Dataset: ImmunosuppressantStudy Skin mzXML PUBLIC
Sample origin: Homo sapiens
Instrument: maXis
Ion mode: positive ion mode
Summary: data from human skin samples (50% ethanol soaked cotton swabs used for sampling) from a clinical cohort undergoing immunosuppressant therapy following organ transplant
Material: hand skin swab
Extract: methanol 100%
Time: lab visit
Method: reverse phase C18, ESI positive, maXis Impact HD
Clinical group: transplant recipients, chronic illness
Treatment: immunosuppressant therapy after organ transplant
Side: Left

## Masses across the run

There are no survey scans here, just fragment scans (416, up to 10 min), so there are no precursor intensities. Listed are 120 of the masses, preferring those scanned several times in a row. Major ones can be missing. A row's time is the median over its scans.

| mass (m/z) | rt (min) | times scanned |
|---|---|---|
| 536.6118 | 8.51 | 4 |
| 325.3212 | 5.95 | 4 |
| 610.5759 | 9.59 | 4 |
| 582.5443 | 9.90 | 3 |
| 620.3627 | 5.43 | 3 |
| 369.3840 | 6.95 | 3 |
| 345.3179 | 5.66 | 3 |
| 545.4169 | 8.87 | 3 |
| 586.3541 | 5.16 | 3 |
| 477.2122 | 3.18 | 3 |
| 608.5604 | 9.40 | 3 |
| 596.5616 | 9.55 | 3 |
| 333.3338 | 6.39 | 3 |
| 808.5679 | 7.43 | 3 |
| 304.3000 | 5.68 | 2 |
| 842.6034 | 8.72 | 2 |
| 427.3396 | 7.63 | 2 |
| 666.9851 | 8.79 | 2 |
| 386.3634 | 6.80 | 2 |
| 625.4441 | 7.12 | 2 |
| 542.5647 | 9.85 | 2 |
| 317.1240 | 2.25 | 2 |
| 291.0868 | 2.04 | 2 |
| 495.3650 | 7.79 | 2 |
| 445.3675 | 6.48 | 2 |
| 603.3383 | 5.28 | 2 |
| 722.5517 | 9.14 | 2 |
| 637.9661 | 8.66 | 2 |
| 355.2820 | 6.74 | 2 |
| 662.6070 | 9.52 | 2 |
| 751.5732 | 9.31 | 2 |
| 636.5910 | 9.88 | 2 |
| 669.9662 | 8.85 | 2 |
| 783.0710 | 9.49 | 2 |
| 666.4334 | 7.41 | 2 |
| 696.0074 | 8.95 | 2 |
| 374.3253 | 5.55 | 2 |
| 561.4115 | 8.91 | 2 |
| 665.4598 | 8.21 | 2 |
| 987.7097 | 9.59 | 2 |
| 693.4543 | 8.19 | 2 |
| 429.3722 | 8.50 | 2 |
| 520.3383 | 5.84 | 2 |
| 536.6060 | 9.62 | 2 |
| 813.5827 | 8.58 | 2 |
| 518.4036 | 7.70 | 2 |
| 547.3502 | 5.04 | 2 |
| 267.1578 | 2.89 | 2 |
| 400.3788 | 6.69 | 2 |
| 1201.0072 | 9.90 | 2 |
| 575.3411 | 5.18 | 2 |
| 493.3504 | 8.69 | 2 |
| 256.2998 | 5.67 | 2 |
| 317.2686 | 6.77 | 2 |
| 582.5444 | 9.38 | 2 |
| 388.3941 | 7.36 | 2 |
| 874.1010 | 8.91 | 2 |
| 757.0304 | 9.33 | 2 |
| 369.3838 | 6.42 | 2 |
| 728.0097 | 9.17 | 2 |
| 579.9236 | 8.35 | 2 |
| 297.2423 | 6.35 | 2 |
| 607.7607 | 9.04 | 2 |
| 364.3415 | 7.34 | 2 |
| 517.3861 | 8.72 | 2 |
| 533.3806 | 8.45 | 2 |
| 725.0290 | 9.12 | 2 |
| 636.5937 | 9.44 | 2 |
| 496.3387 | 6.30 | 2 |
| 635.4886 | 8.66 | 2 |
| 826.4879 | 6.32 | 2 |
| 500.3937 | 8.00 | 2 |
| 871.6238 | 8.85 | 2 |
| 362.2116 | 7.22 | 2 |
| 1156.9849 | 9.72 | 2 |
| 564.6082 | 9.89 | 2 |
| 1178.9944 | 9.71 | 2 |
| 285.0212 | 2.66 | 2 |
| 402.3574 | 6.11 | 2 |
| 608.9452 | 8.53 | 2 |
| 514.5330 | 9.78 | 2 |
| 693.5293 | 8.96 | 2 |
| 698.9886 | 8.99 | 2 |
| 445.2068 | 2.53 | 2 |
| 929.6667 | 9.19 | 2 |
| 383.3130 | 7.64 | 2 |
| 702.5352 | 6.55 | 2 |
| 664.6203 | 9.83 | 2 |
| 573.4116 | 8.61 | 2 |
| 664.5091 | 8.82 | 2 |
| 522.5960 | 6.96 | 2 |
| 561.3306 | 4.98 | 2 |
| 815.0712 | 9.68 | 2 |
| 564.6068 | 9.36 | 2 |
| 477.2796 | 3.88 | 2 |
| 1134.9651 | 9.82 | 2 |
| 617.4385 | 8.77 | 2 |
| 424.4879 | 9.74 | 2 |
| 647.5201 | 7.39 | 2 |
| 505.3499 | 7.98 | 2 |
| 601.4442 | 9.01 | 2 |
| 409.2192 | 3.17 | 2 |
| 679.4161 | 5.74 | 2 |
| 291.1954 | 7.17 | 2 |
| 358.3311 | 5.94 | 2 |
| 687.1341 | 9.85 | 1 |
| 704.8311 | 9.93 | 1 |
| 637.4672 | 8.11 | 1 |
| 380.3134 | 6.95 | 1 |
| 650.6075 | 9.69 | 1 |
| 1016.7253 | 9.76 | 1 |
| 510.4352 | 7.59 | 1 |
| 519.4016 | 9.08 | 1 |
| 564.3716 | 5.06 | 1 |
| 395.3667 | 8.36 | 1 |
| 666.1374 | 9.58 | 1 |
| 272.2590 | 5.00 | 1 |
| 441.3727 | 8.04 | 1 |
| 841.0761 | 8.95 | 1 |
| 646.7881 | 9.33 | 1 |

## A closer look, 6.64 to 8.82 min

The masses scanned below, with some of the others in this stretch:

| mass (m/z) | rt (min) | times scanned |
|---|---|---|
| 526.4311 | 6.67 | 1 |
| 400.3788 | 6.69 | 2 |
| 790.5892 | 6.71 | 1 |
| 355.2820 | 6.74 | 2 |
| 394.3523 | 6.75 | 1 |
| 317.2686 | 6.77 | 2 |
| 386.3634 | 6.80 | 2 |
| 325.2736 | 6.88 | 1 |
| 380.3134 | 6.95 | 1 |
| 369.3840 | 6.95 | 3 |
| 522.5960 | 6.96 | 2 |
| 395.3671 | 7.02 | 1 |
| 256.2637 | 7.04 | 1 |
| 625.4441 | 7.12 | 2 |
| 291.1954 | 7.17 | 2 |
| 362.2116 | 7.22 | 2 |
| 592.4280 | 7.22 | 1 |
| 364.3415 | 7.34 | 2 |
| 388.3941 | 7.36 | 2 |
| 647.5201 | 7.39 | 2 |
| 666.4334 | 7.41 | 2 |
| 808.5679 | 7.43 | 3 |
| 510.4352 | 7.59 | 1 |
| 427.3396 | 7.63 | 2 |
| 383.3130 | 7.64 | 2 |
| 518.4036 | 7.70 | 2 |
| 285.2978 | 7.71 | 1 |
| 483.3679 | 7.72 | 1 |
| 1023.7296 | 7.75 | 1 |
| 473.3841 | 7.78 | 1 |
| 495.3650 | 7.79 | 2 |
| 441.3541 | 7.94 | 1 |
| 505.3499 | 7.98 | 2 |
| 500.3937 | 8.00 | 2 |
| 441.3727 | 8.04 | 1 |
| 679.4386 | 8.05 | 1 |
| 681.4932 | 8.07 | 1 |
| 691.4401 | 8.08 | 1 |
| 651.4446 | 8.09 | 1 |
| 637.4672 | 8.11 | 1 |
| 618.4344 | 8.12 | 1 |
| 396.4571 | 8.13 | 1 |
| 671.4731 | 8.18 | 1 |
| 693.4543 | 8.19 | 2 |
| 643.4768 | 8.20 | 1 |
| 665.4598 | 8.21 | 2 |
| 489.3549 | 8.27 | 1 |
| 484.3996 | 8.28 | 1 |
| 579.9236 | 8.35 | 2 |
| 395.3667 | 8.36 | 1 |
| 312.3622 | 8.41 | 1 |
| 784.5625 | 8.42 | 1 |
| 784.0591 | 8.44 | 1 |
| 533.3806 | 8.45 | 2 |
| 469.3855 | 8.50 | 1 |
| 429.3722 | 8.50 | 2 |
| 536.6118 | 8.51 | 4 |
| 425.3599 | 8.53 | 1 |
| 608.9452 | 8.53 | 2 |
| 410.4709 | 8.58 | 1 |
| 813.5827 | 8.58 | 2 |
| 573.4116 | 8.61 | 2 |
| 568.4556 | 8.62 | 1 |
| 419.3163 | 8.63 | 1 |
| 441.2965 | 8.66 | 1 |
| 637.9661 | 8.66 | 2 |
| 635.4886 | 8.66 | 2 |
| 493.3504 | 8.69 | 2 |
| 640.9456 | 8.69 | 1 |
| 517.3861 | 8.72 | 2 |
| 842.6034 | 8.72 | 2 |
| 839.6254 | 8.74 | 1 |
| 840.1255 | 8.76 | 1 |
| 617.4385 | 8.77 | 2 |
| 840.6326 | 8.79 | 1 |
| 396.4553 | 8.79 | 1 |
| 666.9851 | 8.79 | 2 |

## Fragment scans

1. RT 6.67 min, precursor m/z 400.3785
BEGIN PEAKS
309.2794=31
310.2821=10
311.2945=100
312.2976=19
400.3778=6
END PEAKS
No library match. Tentative formulas, best first: C24H50NO3+ 0.17.

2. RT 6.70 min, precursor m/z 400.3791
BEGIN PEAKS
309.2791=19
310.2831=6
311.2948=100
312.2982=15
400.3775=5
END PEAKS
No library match. Tentative formulas, best first: C24H50NO3+ 0.27.

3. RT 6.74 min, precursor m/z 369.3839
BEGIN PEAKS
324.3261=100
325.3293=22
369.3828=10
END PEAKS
Likely Stearamidopropyl dimethylamine, CCCCCCCCCCCCCCCCCC(=O)NCCCN(C)C or a close isomer (C23H48N2O, [M+H]+). Likely class: Fatty Acyls.
Assigned peaks:
- 369.3828: C23H49N2O+ (precursor)
- 324.3261: C21H42NO+ loss of C2H7N

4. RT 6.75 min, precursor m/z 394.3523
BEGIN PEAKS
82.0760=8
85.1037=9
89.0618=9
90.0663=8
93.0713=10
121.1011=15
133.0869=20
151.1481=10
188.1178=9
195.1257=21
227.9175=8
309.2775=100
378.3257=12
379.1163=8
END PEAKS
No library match. No confident formula. Small ions: 151.1481 C11H19+, 133.0869 C6H13O3+, 121.1011 C9H13+. Possible markers: 133.0869 (polyethylene glycol unit).

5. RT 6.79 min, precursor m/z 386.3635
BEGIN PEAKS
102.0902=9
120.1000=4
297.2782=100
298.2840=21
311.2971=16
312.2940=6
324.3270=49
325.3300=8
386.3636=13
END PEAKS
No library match. Tentative formulas, best first: C23H48NO3+ 0.41.

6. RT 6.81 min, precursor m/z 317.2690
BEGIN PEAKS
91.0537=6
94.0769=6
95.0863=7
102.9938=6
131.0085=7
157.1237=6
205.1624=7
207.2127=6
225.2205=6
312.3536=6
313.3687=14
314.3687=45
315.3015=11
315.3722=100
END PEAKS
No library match. No confident formula. Small ions: 95.0863 C7H11+, 91.0537 C7H7+.

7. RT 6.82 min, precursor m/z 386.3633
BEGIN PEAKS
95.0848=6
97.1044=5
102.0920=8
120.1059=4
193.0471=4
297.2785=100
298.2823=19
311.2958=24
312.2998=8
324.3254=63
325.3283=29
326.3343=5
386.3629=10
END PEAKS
Composition C23H48NO3+; not identified further.
Assigned peaks:
- 386.3629: C23H48NO3+ (precursor)
- 324.3254: C21H42NO+ loss of C2H6O2
- 311.2958: C20H39O2+ loss of C3H9NO
- 297.2785: C19H37O2+ loss of C4H11NO
- 102.0920: C5H12NO+
- 95.0848: C7H11+

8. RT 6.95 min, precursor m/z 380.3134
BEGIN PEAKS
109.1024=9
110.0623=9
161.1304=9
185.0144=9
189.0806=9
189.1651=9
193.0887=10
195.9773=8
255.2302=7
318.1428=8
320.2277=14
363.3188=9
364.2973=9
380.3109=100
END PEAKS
Composition C21H43NNaO3+; not identified further. Another ion of the same compound would help confirm this.

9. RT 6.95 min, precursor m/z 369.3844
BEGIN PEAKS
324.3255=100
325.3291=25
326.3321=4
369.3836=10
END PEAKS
Likely Stearamidopropyl dimethylamine, CCCCCCCCCCCCCCCCCC(=O)NCCCN(C)C or a close isomer (C23H48N2O, [M+H]+). A better scan would help confirm this.
Assigned peaks:
- 369.3836: C23H49N2O+ (precursor)
- 324.3255: C21H42NO+ loss of C2H7N

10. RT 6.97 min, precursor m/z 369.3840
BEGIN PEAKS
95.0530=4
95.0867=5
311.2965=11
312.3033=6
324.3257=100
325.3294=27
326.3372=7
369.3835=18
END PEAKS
Likely Stearamidopropyl dimethylamine, CCCCCCCCCCCCCCCCCC(=O)NCCCN(C)C or a close isomer (C23H48N2O, [M+H]+). Likely class: Fatty Acyls. A better scan would help confirm this.
Assigned peaks:
- 369.3835: C23H49N2O+ (precursor)
- 324.3257: C21H42NO+ loss of C2H7N

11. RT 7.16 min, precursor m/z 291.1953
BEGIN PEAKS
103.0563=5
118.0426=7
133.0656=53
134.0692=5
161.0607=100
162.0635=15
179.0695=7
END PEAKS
[M+H]+ of Octinoxate (C18H26O3); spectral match. CCCCC(CC)COC(=O)C=Cc1ccc(OC)cc1 No standard was run, so an isomer is possible. Class: Phenylpropanoids and polyketides > Cinnamic acids and derivatives.
Assigned peaks:
- 179.0695: C10H11O3+ loss of C8H16
- 161.0607: C10H9O2+ loss of C8H18O
- 133.0656: C9H9O+ loss of C9H18O2

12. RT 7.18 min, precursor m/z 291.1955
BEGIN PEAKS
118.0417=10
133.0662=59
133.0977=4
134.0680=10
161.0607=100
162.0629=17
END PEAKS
Tentative composition C18H27O3+. This spectrum alone may not be enough to confirm it.
Assigned peaks:
- 161.0607: C10H9O2+ loss of C8H18O
- 118.0417: C8H6O+•

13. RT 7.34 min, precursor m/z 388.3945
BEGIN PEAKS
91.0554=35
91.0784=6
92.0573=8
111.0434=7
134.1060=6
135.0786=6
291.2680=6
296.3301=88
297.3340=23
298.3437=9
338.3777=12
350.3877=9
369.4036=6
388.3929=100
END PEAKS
[M]+ of C27H50N; a weak lead is N-Benzyldimethylstearyl ammonium, CCCCCCCCCCCCCCCCCC[N+](C)(C)Cc1ccccc1 or something close to it. Likely class: Benzene and substituted derivatives.
Assigned peaks:
- 388.3929: C27H50N+ (precursor)
- 338.3777: C23H48N+ loss of C4H2
- 296.3301: C20H42N+ loss of C7H8

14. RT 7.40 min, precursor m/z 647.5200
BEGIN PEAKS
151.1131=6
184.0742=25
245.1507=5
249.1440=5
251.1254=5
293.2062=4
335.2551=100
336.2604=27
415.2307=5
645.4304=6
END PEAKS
Composition C38H72NaO6+; not identified further. A better scan would help confirm this.
Assigned peaks:
- 335.2551: C19H36NaO3+
- 251.1254: C12H20NaO4+
- 245.1507: C14H22NaO2+

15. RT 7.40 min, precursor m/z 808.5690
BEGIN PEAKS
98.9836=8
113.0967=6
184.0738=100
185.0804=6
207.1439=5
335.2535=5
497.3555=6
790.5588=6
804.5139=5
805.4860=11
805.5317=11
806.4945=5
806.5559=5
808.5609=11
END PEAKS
Ion C42H83NO11P+, likely [M+H]+ of C42H82NO11P; structure open. Likely class: Glycerophospholipids.
Candidates, with the chance of each:
- CCCCCCCCCCCCCCCC(=O)OCC(COP(=O)([O-])OCC[N+](C)(C)C)OC(=O)CCCCCCCC1OOC(CCCCCCCC)O1 as [M+H]+ 0.43
- CCCCCCCCCCCCCCCC(=O)OCC(COP(=O)(O)OCC[N+](C)(C)C)OC(=O)CCCCCCCC1OOOC1CCCCCCCC as [M]+ 0.06
- none of these 0.51
Assigned peaks:
- 790.5588: C42H81NO10P+ loss of H2O
- 185.0804: C9H13O4+
- 184.0738: C5H15NO4P+
- 113.0967: C7H13O+
- 98.9836: H4O4P+

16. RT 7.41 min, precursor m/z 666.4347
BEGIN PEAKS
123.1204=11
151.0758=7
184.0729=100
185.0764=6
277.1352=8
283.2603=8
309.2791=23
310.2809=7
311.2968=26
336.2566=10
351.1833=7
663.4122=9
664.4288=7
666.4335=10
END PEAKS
Tentative composition C33H65NO10P+. Likely class: Glycerophospholipids.
Assigned peaks:
- 309.2791: C20H37O2+
- 184.0729: C5H15NO4P+
- 151.0758: C9H11O2+

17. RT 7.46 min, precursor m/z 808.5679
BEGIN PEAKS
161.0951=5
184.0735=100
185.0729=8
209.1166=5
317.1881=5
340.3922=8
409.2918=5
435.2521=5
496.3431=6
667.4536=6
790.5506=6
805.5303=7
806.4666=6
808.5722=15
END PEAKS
Ion C42H83NO11P+, likely [M+H]+ of C42H82NO11P; structure open. Likely class: Glycerophospholipids.
Candidates, with the chance of each:
- CCCCCCCCCCCCCCCC(=O)OCC(COP(=O)([O-])OCC[N+](C)(C)C)OC(=O)CCCCCCCC1OOC(CCCCCCCC)O1 as [M+H]+ 0.43
- CCCCCCCCCCCCCCCC(=O)OCC(COP(=O)(O)OCC[N+](C)(C)C)OC(=O)CCCCCCCC1OOOC1CCCCCCCC as [M]+ 0.05
- none of these 0.52
Assigned peaks:
- 808.5722: C42H83NO11P+ (precursor)
- 667.4536: C34H68O10P+ loss of C8H15NO
- 496.3431: C24H51NO7P+
- 409.2918: C31H37+
- 340.3922: C23H50N+
- 209.1166: C12H17O3+
- 184.0735: C5H15NO4P+

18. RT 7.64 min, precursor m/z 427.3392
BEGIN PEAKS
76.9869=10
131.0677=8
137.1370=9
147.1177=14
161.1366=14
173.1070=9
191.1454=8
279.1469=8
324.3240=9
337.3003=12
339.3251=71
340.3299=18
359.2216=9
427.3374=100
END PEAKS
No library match. No confident formula. Small ions: 173.1070 C11H13N2+, 147.1177 C11H15+.

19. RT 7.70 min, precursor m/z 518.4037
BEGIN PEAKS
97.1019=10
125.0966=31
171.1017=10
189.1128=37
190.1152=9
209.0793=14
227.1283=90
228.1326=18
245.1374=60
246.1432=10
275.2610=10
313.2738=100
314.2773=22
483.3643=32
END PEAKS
Tentative composition C28H56NO7+.
Assigned peaks:
- 313.2738: C19H37O3+
- 245.1374: C12H21O5+
- 227.1283: C12H19O4+
- 189.1128: C9H17O4+
- 171.1017: C9H15O3+
- 125.0966: C8H13O+
- 97.1019: C7H13+

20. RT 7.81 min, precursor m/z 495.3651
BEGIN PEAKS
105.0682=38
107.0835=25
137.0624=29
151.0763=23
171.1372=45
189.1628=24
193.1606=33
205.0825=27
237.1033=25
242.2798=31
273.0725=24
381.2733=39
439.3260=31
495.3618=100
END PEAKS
Composition C27H52NaO6+; not identified further. Another ion of the same compound would help confirm this.

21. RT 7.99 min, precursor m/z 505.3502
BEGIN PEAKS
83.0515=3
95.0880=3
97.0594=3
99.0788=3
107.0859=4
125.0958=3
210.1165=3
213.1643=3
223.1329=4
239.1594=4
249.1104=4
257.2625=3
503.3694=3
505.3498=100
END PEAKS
Tentative composition C28H50NaO6+. A better scan would help confirm this.

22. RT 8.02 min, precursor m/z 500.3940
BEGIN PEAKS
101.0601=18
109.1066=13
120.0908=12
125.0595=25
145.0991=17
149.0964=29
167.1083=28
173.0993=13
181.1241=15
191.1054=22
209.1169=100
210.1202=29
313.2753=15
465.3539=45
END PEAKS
Tentative composition C28H54NO6+. A better scan would help confirm this.

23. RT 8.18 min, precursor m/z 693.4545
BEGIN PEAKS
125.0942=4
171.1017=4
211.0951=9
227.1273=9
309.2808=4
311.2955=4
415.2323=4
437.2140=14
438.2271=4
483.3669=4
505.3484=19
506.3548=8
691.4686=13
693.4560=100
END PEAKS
Tentative composition C37H66NaO10+.
Assigned peaks:
- 693.4560: C37H66NaO10+ (precursor)
- 505.3484: C28H50NaO6+ loss of C9H16O4
- 437.2140: C21H34NaO8+
- 311.2955: C20H39O2+
- 309.2808: C20H37O2+
- 227.1273: C12H19O4+
- 211.0951: C9H16NaO4+
- 171.1017: C9H15O3+
- 125.0942: C6H14NaO+

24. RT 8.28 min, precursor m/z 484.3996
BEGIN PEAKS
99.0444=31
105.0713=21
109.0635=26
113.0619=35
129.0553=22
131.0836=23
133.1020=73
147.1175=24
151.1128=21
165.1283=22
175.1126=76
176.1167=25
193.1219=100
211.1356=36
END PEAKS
Tentative composition C28H54NO5+.
Assigned peaks:
- 211.1356: C15H17N+•
- 193.1219: C12H17O2+
- 175.1126: C12H15O+
- 165.1283: C11H17O+
- 151.1128: C10H15O+
- 147.1175: C11H15+
- 133.1020: C10H13+
- 129.0553: C6H9O3+
- 99.0444: C5H7O2+

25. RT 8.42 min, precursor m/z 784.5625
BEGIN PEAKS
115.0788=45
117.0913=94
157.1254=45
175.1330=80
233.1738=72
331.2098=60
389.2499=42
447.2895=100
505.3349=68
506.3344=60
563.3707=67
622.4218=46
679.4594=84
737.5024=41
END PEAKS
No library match. No confident formula. Small ions: 117.0913 C6H13O2+.

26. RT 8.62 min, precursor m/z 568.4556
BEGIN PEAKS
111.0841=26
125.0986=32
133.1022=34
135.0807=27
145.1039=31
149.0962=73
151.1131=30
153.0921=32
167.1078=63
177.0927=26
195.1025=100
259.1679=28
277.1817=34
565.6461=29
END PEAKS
Tentative composition C33H62NO6+. A better scan would help confirm this.
Assigned peaks:
- 277.1817: C17H25O3+
- 259.1679: C17H23O2+
- 195.1025: C11H15O3+
- 153.0921: C9H13O2+
- 149.0962: C10H13O+
- 135.0807: C9H11O+
- 133.1022: C10H13+

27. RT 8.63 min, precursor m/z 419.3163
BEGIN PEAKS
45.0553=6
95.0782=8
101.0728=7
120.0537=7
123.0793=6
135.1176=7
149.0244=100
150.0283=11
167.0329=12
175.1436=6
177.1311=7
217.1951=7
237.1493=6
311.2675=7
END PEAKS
Ion C26H43O4+, likely [M+H]+ of C26H42O4; structure open. Likely class: Benzene and substituted derivatives.
Assigned peaks:
- 237.1493: C14H21O3+ loss of C12H22O
- 217.1951: C16H25+
- 167.0329: C8H7O4+
- 149.0244: C8H5O3+
- 135.1176: C10H15+

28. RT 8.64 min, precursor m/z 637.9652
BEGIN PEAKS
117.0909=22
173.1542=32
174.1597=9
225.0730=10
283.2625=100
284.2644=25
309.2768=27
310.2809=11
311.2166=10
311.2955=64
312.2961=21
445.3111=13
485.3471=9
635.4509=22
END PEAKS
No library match. No confident formula. Small ions: 173.1542 C10H21O2+.

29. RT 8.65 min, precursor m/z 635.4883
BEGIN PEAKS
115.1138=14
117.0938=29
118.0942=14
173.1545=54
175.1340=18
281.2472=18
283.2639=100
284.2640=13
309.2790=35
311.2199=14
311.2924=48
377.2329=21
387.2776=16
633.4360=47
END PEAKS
Tentative composition C38H67O7+. A better scan would help confirm this.
Assigned peaks:
- 377.2329: C22H33O5+
- 311.2199: C18H31O4+
- 309.2790: C20H37O2+
- 283.2639: C18H35O2+
- 281.2472: C18H33O2+
- 175.1340: C9H19O3+
- 173.1545: C10H21O2+

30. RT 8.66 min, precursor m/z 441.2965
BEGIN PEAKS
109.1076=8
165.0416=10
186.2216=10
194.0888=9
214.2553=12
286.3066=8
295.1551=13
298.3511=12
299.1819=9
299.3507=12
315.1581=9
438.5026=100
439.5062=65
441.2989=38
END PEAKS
Comes out with scan 27, and together they fit one molecule, C26H42O4, as [M+H]+ there and [M+Na]+ here. That would make the ion C26H42NaO4+.

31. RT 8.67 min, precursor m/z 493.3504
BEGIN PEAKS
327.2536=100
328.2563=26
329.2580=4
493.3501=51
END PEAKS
Tentative composition C27H50NaO6+.
Assigned peaks:
- 493.3501: C27H50NaO6+ (precursor)
- 327.2536: C19H35O4+ loss of C8H15NaO2

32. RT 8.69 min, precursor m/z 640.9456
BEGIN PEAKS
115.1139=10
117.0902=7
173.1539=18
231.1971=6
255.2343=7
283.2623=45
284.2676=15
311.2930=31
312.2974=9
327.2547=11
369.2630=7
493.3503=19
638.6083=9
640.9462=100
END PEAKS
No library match. No confident formula.

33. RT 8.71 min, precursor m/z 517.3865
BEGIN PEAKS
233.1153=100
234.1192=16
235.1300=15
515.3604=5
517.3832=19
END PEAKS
Ion C30H54NaO5+, likely [M+Na]+ of C30H54O5; structure open. Another ion of the same compound would help confirm this.
Assigned peaks:
- 517.3832: C30H54NaO5+ (precursor)
- 235.1300: C12H20NaO3+
- 233.1153: C12H18NaO3+

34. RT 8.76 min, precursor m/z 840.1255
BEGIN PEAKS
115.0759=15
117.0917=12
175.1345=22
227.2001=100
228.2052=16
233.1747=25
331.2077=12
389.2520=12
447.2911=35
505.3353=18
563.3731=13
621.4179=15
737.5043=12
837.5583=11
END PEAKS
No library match. No confident formula. Small ions: 117.0917 C6H13O2+, 115.0759 C6H11O2+.

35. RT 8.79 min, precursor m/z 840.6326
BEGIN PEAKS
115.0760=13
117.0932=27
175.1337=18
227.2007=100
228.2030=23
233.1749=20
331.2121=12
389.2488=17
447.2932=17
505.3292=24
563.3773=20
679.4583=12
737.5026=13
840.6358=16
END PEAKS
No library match. No confident formula. Small ions: 115.0760 C6H11O2+.

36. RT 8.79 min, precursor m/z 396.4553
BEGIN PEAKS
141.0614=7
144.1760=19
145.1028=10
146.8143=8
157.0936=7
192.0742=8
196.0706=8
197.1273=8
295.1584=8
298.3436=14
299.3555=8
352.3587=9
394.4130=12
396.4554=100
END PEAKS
Tentative composition C27H58N+. A better scan would help confirm this.

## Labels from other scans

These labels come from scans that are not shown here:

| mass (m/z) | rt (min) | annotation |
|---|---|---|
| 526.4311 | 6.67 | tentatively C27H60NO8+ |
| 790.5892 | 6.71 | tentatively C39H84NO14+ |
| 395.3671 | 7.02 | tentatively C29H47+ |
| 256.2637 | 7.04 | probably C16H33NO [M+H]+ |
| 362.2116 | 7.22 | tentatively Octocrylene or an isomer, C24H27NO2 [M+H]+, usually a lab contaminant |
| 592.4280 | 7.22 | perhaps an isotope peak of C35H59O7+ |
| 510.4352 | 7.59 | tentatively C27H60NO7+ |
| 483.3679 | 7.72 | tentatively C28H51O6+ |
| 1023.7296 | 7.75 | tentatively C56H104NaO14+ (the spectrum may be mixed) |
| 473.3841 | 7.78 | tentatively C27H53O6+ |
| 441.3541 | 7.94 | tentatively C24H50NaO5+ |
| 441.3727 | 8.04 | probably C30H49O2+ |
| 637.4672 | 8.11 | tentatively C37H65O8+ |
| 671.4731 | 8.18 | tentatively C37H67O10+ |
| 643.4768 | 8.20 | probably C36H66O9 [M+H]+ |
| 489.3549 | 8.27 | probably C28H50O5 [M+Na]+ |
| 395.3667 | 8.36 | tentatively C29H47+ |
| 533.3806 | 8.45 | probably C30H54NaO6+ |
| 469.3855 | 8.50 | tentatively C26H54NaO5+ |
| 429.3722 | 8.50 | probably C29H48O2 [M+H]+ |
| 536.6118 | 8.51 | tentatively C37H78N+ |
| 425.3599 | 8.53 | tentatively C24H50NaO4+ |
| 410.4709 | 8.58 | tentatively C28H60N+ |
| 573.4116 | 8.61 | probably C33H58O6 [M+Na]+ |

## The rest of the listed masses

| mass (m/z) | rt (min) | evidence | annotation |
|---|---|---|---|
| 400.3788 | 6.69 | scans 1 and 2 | not assigned |
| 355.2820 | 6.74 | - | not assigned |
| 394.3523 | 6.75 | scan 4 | not assigned |
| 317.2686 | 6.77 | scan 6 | not assigned |
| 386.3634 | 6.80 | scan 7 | C23H48NO3+ |
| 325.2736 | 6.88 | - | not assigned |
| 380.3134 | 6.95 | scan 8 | probably C21H43NNaO3+ |
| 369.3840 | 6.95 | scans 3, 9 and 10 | likely Stearamidopropyl dimethylamine or an isomer, C23H48N2O [M+H]+, usually a lab contaminant |
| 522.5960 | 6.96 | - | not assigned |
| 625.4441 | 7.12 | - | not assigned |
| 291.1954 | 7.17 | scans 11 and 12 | putatively Octinoxate, C18H26O3 [M+H]+, usually a lab contaminant |
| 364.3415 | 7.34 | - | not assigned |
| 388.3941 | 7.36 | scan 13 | tentatively N-Benzyldimethylstearyl ammonium or an isomer, C27H50N [M]+, usually a lab contaminant |
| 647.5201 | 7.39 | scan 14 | probably C38H72NaO6+ |
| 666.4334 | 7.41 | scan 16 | tentatively C33H65NO10P+ |
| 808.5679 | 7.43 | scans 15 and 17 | probably C42H82NO11P [M+H]+ |
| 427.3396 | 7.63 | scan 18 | not assigned |
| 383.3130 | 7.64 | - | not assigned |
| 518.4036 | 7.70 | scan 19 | tentatively C28H56NO7+ |
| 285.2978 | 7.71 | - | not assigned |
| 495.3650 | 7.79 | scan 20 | probably C27H52NaO6+ |
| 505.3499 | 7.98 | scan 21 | tentatively C28H50NaO6+ |
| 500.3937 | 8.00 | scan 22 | tentatively C28H54NO6+ |
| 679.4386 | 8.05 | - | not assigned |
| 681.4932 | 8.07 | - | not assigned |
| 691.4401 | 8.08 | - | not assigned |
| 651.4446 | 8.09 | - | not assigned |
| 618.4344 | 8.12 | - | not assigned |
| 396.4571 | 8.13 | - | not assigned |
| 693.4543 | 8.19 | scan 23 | tentatively C37H66NaO10+ |
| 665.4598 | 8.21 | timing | probably [M+Na]+ of the molecule that gives 643.4768 (C36H66O9) |
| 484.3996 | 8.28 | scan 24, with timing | probably [M+NH4]+ of the molecule that gives 489.3549 (C28H50O5) |
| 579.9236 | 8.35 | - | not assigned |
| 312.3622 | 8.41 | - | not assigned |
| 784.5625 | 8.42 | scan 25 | not assigned |
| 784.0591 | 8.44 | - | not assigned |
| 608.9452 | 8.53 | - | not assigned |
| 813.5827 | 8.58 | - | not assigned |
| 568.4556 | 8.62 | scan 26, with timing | probably [M+NH4]+ of the molecule that gives 573.4116 (C33H58O6) |
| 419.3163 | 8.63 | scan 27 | probably C26H42O4 [M+H]+ |
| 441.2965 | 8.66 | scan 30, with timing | probably [M+Na]+ of the molecule that gives 419.3163 (C26H42O4) |
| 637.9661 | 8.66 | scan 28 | not assigned |
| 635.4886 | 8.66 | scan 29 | tentatively C38H67O7+ |
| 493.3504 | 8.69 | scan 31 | tentatively C27H50NaO6+ |
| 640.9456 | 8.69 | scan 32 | not assigned |
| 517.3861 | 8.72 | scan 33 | probably C30H54O5 [M+Na]+ |
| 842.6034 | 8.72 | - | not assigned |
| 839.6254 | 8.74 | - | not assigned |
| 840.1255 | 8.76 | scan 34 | not assigned |
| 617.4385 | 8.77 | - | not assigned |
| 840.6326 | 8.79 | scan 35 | not assigned |
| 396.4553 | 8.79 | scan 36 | tentatively C27H58N+ |
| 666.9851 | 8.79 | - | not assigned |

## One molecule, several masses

- At 8.20 min, 2 masses probably come from one molecule, C36H66O9: 643.4768 [M+H]+ and 665.4598 [M+Na]+.
- At 8.27 min, 2 masses probably come from one molecule, C28H50O5: 489.3549 [M+Na]+ and 484.3996 [M+NH4]+.
- At 8.61 min, 2 masses probably come from one molecule, C33H58O6: 573.4116 [M+Na]+ and 568.4556 [M+NH4]+.
- At 8.63 min, 2 masses probably come from one molecule, C26H42O4: 419.3163 [M+H]+ and 441.2965 [M+Na]+.